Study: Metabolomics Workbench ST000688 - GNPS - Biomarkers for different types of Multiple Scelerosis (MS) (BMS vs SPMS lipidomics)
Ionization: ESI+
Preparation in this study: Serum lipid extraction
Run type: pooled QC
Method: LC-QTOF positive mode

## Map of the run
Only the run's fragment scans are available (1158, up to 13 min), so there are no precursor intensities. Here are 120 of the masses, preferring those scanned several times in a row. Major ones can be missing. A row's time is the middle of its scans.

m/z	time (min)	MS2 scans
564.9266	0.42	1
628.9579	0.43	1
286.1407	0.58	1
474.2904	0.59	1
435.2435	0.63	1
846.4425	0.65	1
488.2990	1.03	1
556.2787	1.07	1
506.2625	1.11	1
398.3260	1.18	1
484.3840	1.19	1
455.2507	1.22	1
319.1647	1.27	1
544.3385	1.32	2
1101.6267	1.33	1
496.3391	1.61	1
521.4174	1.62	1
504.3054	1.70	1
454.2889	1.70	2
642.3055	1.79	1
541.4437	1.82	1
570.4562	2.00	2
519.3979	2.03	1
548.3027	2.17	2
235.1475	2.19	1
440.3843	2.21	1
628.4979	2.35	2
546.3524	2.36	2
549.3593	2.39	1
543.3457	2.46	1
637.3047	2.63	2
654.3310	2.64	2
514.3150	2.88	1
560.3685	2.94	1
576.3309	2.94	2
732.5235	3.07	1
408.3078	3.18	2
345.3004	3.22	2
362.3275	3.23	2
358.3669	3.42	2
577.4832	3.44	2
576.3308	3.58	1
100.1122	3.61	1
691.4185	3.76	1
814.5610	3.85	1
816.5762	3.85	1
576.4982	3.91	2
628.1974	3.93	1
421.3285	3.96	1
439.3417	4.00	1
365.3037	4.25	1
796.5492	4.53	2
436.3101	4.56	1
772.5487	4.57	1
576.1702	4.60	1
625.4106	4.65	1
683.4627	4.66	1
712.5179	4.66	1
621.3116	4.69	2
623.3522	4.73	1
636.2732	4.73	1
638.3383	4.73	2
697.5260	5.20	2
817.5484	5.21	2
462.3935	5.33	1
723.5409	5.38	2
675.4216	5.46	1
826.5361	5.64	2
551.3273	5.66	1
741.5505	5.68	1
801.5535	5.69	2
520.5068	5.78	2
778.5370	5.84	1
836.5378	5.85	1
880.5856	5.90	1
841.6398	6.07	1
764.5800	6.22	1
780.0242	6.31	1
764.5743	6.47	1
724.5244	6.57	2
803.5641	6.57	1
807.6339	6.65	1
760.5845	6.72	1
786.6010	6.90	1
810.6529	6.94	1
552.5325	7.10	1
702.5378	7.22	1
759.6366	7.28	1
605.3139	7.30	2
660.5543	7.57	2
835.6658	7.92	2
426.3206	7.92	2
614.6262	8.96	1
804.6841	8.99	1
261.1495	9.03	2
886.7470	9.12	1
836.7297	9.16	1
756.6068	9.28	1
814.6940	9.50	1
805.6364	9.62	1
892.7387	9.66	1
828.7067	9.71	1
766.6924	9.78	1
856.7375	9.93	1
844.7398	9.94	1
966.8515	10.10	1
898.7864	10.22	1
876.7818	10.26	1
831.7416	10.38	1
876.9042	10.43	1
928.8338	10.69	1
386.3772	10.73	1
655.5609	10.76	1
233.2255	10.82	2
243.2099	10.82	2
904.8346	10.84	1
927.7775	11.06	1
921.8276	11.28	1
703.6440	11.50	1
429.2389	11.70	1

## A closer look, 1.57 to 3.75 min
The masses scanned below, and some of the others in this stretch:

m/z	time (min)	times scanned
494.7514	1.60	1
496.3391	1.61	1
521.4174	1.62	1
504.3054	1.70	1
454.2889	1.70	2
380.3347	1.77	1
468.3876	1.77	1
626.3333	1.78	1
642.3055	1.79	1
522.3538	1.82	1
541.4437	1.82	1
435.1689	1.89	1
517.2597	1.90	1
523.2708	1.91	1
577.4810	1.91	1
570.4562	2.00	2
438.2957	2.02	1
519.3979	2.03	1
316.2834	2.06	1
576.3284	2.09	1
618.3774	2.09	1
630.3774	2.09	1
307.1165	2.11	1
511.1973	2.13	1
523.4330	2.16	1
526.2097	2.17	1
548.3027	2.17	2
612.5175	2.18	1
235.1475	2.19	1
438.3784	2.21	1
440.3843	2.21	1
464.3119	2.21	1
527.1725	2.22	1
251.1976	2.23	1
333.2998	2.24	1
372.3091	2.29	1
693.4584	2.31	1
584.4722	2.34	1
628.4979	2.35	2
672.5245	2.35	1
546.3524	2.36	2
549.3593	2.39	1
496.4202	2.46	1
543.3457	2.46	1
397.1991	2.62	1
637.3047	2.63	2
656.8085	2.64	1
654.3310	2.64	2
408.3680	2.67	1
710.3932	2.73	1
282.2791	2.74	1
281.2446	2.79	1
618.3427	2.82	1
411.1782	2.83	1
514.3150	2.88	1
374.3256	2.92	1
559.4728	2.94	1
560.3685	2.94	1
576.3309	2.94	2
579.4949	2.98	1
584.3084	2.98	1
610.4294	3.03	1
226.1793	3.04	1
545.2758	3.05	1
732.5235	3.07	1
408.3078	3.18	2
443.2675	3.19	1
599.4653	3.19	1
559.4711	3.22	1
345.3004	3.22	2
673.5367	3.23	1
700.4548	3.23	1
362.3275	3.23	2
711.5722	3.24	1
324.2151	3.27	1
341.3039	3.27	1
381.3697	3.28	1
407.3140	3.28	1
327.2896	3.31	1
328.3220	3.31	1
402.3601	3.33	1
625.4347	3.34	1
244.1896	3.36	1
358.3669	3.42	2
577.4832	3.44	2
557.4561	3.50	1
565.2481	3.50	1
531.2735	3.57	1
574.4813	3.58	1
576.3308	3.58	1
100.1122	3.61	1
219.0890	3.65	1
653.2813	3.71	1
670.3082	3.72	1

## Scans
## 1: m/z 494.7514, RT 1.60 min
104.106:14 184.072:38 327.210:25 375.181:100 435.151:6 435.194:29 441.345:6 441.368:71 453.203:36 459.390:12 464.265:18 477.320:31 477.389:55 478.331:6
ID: Low-mass fragments fit 104.106 C5H14NO+.

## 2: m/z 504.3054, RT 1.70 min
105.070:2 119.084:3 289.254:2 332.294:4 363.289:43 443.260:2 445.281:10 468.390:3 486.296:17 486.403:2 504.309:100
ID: LPE 20:3, C25H46NO7P, [M+H]+; lysophosphatidylethanolamine by its class-specific fragments. The chain is known only by its carbons and double bonds.
Peaks: 504.309: C25H47NO7P+ (precursor); 486.296: C25H45NO6P+ (loss of H2O); 363.289: C23H39O3+; 332.294: C22H38NO+; 289.254: C20H33O+; 119.084: C9H11+; 105.070: C8H9+

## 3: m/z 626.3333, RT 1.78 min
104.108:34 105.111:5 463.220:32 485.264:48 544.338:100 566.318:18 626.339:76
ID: Candidate ion formulas, none certain: C35H48NO9+ 0.12. Low-mass fragments fit 104.108 C5H14NO+. Often a marker: 104.108 (choline); isomers are possible.

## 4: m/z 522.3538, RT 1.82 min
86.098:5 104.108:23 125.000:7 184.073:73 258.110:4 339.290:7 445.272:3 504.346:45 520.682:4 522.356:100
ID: Level 3: LPC 18:1 | C26H52NO7P | [M+H]+.
Peaks: 522.356: C26H53NO7P+ (precursor); 504.346: C26H51NO6P+ (loss of H2O); 445.272: C23H42O6P+; 339.290: C21H39O3+; 184.073: C5H15NO4P+; 125.000: C2H6O4P+; 104.108: C5H14NO+

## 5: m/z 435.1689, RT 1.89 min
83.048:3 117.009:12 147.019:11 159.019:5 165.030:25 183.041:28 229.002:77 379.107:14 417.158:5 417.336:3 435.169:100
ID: Ion C19H33O7P2+, likely [M+H]+ of C19H32O7P2; structure open. Likely class: Benzene and substituted derivatives.
Ranked candidates for C19H32O7P2 [M+H]+: 0.20 CC(C)(C)c1ccc(OP2OCC(CO)(COP(O)O)CO2)c(C(C)(C)C)c1 (in silico); 0.80 not listed
Peaks: 435.169: C19H33O7P2+ (precursor); 417.158: C19H31O6P2+ (loss of H2O); 379.107: C15H25O7P2+ (loss of C4H8); 229.002: C5H11O6P2+; 165.030: C5H10O4P+; 159.019: C6H8O3P+; 147.019: C5H8O3P+; 83.048: C5H7O+

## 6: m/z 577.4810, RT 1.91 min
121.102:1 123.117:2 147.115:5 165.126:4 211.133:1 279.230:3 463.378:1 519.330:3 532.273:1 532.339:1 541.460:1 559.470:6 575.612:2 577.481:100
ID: Best ion formula, uncertain: C36H65O5+.
Peaks: 577.481: C36H65O5+ (precursor); 559.470: C36H63O4+ (loss of H2O); 541.460: C36H61O3+ (loss of 2 H2O); 463.378: C29H51O4+; 279.230: C18H31O2+; 211.133: C12H19O3+; 165.126: C11H17O+; 147.115: C11H15+; 123.117: C9H15+; 121.102: C9H13+

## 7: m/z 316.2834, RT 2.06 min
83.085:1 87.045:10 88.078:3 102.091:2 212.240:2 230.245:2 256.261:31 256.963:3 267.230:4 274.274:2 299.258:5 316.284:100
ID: Composition C18H38NO3+; not identified further.
Ranked candidates for C18H37NO3 [M+H]+: 0.26 2-[dodecyl(2-hydroxyethyl)amino]ethyl acetate, CCCCCCCCCCCCN(CCO)CCOC(C)=O; 0.74 not listed
Peaks: 316.284: C18H38NO3+ (precursor); 299.258: C18H35O3+ (loss of NH3); 274.274: C16H36NO2+ (loss of C2H2O); 267.230: C17H31O2+; 256.261: C16H34NO+ (loss of C2H4O2); 102.091: C5H12NO+; 87.045: C4H7O2+; 83.085: C6H11+

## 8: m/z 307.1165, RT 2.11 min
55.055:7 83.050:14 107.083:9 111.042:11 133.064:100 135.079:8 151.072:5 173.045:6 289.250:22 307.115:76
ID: Composition C16H19O6+; not identified further.
Peaks: 307.115: C16H19O6+ (precursor); 173.045: C7H9O5+; 135.079: C9H11O+; 133.064: C9H9O+; 83.050: C5H7O+; 55.055: C4H7+

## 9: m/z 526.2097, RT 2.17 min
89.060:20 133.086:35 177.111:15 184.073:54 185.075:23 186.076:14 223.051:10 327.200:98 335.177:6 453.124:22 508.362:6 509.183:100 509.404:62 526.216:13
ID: Precursor loses NH3 to 509.183. Low-mass fragments fit 89.060 C4H9O2+. Often a marker: 89.060 (polyethylene glycol unit); isomers are possible.

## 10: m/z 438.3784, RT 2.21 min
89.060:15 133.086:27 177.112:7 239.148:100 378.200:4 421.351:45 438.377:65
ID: Ion C23H52NO6+, likely [M+NH4]+ of C23H48O6; structure open. Likely class: Organooxygen compounds.
Ranked candidates for C23H48O6 [M+NH4]+: 0.20 2-[2-[2-[2-(2-tridecoxyethoxy)ethoxy]ethoxy]ethoxy]ethanol, CCCCCCCCCCCCCOCCOCCOCCOCCOCCO; 0.08 CCCCCCCCCCCC(C)OCCOCCOCCOCCOCCO (in silico); 0.03 CC(C)CC(C)CCCC(C)CCOCCOCCOCCOCCOCCO; 0.69 not listed
Peaks: 438.377: C23H52NO6+ (precursor); 421.351: C23H49O6+ (loss of NH3); 239.148: C10H23O6+

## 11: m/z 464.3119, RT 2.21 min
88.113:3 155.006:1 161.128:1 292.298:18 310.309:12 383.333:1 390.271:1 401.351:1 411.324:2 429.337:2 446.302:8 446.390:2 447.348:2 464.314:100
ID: Lipid LPE O-18:2 (C23H46NO6P, [M+H]+); chains and positions are not fixed.
Peaks: 464.314: C23H47NO6P+ (precursor); 446.302: C23H45NO5P+ (loss of H2O); 310.309: C20H40NO+; 292.298: C20H38N+; 88.113: C5H14N+

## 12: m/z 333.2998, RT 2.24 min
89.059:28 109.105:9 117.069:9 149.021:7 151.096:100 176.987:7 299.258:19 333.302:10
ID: Ion C19H41O4+, likely [M+H]+ of C19H40O4; structure open. Likely class: Organooxygen compounds.
Ranked candidates for C19H40O4 [M+H]+: 0.46 2-[2-(2-tridecoxyethoxy)ethoxy]ethanol, CCCCCCCCCCCCCOCCOCCOCCO; 0.04 2-[2-[2-(11-methyldodecoxy)ethoxy]ethoxy]ethanol, CC(C)CCCCCCCCCCOCCOCCOCCO; 0.50 not listed
Peaks: 333.302: C19H41O4+ (precursor); 299.258: C18H35O3+; 151.096: C6H15O4+

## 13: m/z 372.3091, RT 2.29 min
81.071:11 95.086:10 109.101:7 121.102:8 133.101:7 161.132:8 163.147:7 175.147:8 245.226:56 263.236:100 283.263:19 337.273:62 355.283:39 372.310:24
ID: Lipid MG 18:2 (C21H38O4, [M+NH4]+); chains and positions are not fixed.
Peaks: 372.310: C21H42NO4+ (precursor); 355.283: C21H39O4+ (loss of NH3); 337.273: C21H37O3+ (loss of H2O + NH3); 283.263: C18H35O2+ (loss of C3H7NO2); 263.236: C18H31O+; 245.226: C18H29+; 175.147: C13H19+; 163.147: C12H19+; 161.132: C12H17+; 133.101: C10H13+; 121.102: C9H13+; 109.101: C8H13+; 95.086: C7H11+; 81.071: C6H9+

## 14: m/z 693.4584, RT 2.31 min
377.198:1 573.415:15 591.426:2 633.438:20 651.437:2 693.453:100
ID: Best ion formula, uncertain: C34H70KO11+. Another ion of the same compound would help confirm this.

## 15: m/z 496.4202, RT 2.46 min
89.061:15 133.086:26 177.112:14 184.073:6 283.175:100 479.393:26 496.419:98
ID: Ion C26H58NO7+, likely [M+NH4]+ of C26H54O7; structure open. Likely class: Organooxygen compounds.
Peaks: 496.419: C26H58NO7+ (precursor); 479.393: C26H55O7+ (loss of NH3); 283.175: C12H27O7+

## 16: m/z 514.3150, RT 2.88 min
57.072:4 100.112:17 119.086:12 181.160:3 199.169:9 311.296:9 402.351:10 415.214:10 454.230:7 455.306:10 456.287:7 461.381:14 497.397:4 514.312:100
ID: Low-mass fragments fit 119.086 C9H11+, 100.112 C6H14N+.

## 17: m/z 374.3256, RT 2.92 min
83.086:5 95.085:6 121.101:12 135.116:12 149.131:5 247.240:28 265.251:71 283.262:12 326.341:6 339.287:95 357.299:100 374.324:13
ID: Lipid MG 18:1 (C21H40O4, [M+NH4]+); chains and positions are not fixed.
Peaks: 374.324: C21H44NO4+ (precursor); 357.299: C21H41O4+ (loss of NH3); 339.287: C21H39O3+ (loss of H2O + NH3); 283.262: C18H35O2+ (loss of C3H9NO2); 265.251: C18H33O+; 247.240: C18H31+; 135.116: C10H15+; 121.101: C9H13+; 95.085: C7H11+; 83.086: C6H11+

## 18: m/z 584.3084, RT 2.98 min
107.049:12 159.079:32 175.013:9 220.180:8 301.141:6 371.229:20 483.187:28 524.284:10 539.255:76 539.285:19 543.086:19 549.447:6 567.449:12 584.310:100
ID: Best ion formula, uncertain: C30H42N5O7+. The call may need more than this one scan.
Peaks: 584.310: C30H42N5O7+ (precursor); 539.285: C29H39N4O6+ (loss of CH3NO); 524.284: C28H38N5O5+ (loss of C2H4O2); 483.187: C24H27N4O7+; 371.229: C17H31N4O5+; 220.180: C13H22N3+; 107.049: C7H7O+

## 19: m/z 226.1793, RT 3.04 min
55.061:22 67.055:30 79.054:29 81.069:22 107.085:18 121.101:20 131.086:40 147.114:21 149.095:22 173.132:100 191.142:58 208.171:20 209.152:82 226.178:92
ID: Composition C13H24NO2+; not identified further.
Peaks: 226.178: C13H24NO2+ (precursor); 209.152: C13H21O2+ (loss of NH3); 191.142: C13H19O+ (loss of H2O + NH3); 173.132: C13H17+ (loss of 2 H2O + NH3); 149.095: C10H13O+; 131.086: C10H11+; 121.101: C9H13+; 107.085: C8H11+; 81.069: C6H9+; 79.054: C6H7+; 67.055: C5H7+

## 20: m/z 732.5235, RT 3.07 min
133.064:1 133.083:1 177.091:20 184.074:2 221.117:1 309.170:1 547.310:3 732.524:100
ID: Candidate ion formulas, none certain: C39H74NO11+ 0.24.

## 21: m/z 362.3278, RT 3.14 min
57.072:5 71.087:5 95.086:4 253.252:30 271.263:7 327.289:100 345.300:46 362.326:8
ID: Probably MG 17:0, C20H40O4, as [M+NH4]+.
Peaks: 362.326: C20H44NO4+ (precursor); 345.300: C20H41O4+ (loss of NH3); 327.289: C20H39O3+ (loss of H2O + NH3); 271.263: C17H35O2+ (loss of C3H9NO2); 253.252: C17H33O+; 95.086: C7H11+; 71.087: C5H11+

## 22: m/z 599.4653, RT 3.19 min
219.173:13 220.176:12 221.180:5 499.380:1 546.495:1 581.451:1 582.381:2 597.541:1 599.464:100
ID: Best ion formula, uncertain: C36H64NaO5+. Another ion of the same compound would help confirm this.

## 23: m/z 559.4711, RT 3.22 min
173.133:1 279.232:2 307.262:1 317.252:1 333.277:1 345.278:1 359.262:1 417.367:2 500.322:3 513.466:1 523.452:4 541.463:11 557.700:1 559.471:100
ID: Best ion formula, uncertain: C36H63O4+.
Peaks: 559.471: C36H63O4+ (precursor); 541.463: C36H61O3+ (loss of H2O); 523.452: C36H59O2+ (loss of 2 H2O); 513.466: C35H61O2+ (loss of CH2O2); 345.278: C23H37O2+; 333.277: C22H37O2+; 307.262: C20H35O2+; 279.232: C18H31O2+; 173.133: C13H17+

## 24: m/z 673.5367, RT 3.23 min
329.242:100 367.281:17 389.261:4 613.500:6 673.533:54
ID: Candidate ion formulas, none certain: C37H73N2O8+ 0.19.

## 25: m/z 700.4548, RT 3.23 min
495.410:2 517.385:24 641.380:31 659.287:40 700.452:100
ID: Best ion formula, uncertain: C35H68NNaO9P+.
Peaks: 700.452: C35H68NNaO9P+ (precursor); 641.380: C32H59NaO9P+ (loss of C3H9N)

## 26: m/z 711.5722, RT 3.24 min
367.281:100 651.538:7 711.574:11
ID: Elutes with scan 21, and the two masses fit one molecule, C20H40O4, as [M+NH4]+ there and [2M+Na]+ here. A weak lead: MG 17:0, C20H40O4, [2M+Na]+. Another ion of the same compound would help confirm this.

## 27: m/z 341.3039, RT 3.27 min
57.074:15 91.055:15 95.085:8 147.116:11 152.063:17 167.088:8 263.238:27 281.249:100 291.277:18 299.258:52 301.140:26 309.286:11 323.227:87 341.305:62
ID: Best ion formula, uncertain: C21H41O3+.
Peaks: 341.305: C21H41O3+ (precursor); 299.258: C18H35O3+ (loss of C3H6); 281.249: C18H33O2+ (loss of C3H8O); 263.238: C18H31O+; 147.116: C11H15+; 95.085: C7H11+; 91.055: C7H7+

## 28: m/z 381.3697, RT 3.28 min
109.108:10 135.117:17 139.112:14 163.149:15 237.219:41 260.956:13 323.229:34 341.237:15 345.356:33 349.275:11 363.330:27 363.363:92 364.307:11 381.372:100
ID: Low-mass fragments fit 135.117 C10H15+.

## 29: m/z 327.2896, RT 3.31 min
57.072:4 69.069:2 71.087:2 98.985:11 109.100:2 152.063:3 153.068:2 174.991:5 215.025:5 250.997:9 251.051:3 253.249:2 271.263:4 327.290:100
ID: Elutes with scan 21, and the two masses fit one molecule, C20H40O4, as [M+NH4]+ there and [M+H-H2O]+ here. So this ion is probably C20H39O3+.

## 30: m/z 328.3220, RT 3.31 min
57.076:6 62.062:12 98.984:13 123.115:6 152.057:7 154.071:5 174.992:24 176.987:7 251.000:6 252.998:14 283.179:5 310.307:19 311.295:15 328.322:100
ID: Composition C20H42NO2+; not identified further.

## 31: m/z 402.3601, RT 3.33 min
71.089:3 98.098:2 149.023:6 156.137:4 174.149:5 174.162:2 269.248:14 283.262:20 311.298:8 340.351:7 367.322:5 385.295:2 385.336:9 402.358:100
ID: Precursor loses H2O + NH3 to 367.322, C3H9NO2 to 311.298.

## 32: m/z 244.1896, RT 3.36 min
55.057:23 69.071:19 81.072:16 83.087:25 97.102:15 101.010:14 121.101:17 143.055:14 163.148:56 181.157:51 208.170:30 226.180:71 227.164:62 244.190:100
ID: Composition C13H26NO3+; not identified further. Likely class: Fatty Acyls.
Ranked candidates for C13H25NO3 [M+H]+: 0.11 13-amino-13-oxotridecanoic acid, NC(=O)CCCCCCCCCCCC(=O)O (in silico); 0.89 not listed
Peaks: 244.190: C13H26NO3+ (precursor); 227.164: C13H23O3+ (loss of NH3); 226.180: C13H24NO2+ (loss of H2O); 208.170: C13H22NO+ (loss of 2 H2O); 181.157: C12H21O+ (loss of CH5NO2); 163.148: C12H19+; 121.101: C9H13+; 83.087: C6H11+

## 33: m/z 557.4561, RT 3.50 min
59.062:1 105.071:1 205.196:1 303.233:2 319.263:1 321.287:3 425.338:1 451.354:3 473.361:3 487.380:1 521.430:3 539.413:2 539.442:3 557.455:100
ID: Best ion formula, uncertain: C36H61O4+.
Peaks: 557.455: C36H61O4+ (precursor); 539.442: C36H59O3+ (loss of H2O); 521.430: C36H57O2+ (loss of 2 H2O); 487.380: C31H51O4+ (loss of C5H10); 473.361: C30H49O4+ (loss of C6H12); 425.338: C29H45O2+; 319.263: C21H35O2+; 303.233: C20H31O2+; 205.196: C15H25+; 105.071: C8H9+

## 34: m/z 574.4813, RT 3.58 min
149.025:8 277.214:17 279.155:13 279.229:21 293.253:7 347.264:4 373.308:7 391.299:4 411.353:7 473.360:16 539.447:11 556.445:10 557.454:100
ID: Composition C36H64NO4+; not identified further.
Peaks: 557.454: C36H61O4+ (loss of NH3); 556.445: C36H60O4+•; 539.447: C36H59O3+ (loss of H2O + NH3); 473.360: C30H49O4+; 373.308: C25H41O2+; 279.229: C18H31O2+; 277.214: C18H29O2+

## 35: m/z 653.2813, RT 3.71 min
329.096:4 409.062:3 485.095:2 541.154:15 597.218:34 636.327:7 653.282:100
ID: Precursor ion composition C36H40F3N2O6+; no structure assigned.
Peaks: 653.282: C36H40F3N2O6+ (precursor); 597.218: C32H32F3N2O6+ (loss of C4H8); 541.154: C28H24F3N2O6+; 485.095: C24H16F3N2O6+

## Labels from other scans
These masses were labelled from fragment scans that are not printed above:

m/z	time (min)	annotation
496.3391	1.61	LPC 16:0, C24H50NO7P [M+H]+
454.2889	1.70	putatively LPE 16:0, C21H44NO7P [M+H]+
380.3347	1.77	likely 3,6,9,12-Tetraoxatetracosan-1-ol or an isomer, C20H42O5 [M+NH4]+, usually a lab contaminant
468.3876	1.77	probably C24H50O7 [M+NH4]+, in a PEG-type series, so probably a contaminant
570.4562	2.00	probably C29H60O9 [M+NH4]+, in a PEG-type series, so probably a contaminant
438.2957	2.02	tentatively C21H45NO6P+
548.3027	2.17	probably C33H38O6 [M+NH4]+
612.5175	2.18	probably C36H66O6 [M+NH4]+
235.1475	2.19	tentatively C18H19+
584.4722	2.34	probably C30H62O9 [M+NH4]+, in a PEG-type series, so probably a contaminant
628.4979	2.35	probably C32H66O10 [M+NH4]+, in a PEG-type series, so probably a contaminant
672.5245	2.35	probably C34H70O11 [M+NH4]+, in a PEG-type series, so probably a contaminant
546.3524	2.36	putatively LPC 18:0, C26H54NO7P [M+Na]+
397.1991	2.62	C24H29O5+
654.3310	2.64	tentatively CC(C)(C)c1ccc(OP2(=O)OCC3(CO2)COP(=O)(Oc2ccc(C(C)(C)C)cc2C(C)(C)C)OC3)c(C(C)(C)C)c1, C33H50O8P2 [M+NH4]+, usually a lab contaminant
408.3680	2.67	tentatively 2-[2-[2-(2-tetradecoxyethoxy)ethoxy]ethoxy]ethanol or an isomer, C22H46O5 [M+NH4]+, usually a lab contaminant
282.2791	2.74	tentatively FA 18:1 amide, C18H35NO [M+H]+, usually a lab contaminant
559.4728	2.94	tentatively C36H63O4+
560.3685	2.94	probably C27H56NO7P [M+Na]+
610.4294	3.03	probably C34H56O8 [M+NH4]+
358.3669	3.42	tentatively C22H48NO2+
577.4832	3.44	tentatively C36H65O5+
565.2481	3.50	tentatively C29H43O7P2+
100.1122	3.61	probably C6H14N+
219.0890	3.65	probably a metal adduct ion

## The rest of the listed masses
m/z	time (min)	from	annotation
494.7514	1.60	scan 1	unassigned
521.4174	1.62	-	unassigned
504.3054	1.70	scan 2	LPE 20:3, C25H46NO7P [M+H]+
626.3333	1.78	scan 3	unassigned
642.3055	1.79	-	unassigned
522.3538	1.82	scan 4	LPC 18:1, C26H52NO7P [M+H]+
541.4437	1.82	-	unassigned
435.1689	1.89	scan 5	probably C19H32O7P2 [M+H]+
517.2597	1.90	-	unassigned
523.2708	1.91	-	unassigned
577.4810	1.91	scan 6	tentatively C36H65O5+
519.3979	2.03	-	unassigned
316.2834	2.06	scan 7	C18H38NO3+
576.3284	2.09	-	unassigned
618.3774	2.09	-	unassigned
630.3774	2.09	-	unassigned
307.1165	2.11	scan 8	C16H19O6+
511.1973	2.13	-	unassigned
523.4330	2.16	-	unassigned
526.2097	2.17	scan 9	unassigned
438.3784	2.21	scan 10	probably C23H48O6 [M+NH4]+, in a PEG-type series, so probably a contaminant
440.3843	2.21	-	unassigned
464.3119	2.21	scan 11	LPE O-18:2, C23H46NO6P [M+H]+
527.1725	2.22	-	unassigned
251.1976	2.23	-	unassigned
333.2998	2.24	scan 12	probably C19H40O4 [M+H]+
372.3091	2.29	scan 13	MG 18:2, C21H38O4 [M+NH4]+
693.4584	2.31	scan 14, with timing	probably [M+K]+ of the molecule that gives 672.5245 (C34H70O11), in a PEG-type series, so probably a contaminant
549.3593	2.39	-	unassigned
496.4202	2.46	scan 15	probably C26H54O7 [M+NH4]+, in a PEG-type series, so probably a contaminant
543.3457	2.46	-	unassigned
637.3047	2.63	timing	probably [M+H]+ of the molecule that gives 654.3310 (C33H50O8P2), usually a lab contaminant
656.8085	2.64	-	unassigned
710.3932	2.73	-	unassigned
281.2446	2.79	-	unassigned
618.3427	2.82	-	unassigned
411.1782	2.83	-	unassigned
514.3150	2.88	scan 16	unassigned
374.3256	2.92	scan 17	MG 18:1, C21H40O4 [M+NH4]+
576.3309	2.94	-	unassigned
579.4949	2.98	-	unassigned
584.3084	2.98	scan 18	tentatively C30H42N5O7+
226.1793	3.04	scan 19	C13H24NO2+
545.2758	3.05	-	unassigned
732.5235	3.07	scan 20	unassigned
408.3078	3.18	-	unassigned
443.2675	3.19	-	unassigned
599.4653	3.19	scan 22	tentatively C36H64NaO5+
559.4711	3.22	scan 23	tentatively C36H63O4+
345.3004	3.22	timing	probably [M+H]+ of the molecule that gives 362.3275 (likely MG 17:0)
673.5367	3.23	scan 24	unassigned
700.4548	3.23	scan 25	tentatively C35H68NNaO9P+
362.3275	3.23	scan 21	likely MG 17:0, C20H40O4 [M+NH4]+
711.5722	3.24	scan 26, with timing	probably [2M+Na]+ of the molecule that gives 362.3275 (likely MG 17:0)
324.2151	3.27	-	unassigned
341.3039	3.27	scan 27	tentatively C21H41O3+
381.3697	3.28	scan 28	unassigned
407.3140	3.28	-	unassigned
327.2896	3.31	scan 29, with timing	probably [M+H-H2O]+ of the molecule that gives 362.3275 (likely MG 17:0)
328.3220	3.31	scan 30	probably C20H42NO2+
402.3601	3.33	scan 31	unassigned
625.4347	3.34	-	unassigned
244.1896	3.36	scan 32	C13H26NO3+
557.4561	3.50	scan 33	tentatively C36H61O4+
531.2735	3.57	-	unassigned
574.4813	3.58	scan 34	C36H64NO4+
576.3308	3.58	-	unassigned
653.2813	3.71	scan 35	C36H40F3N2O6+
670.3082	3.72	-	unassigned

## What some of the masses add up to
- At 2.35 min, 2 masses probably come from one molecule, C34H70O11, in a PEG-type series, so probably a contaminant: 672.5245 [M+NH4]+ and 693.4584 [M+K]+.
- At 2.64 min, 2 masses probably come from one molecule, tentatively CC(C)(C)c1ccc(OP2(=O)OCC3(CO2)COP(=O)(Oc2ccc(C(C)(C)C)cc2C(C)(C)C)OC3)c(C(C)(C)C)c1 (C33H50O8P2), usually a lab contaminant: 654.3310 [M+NH4]+ and 637.3047 [M+H]+.
- At 3.23 min, 4 masses probably come from one molecule, likely MG 17:0 (C20H40O4): 362.3275 [M+NH4]+, 345.3004 [M+H]+, 327.2896 [M+H-H2O]+ and 711.5722 [2M+Na]+.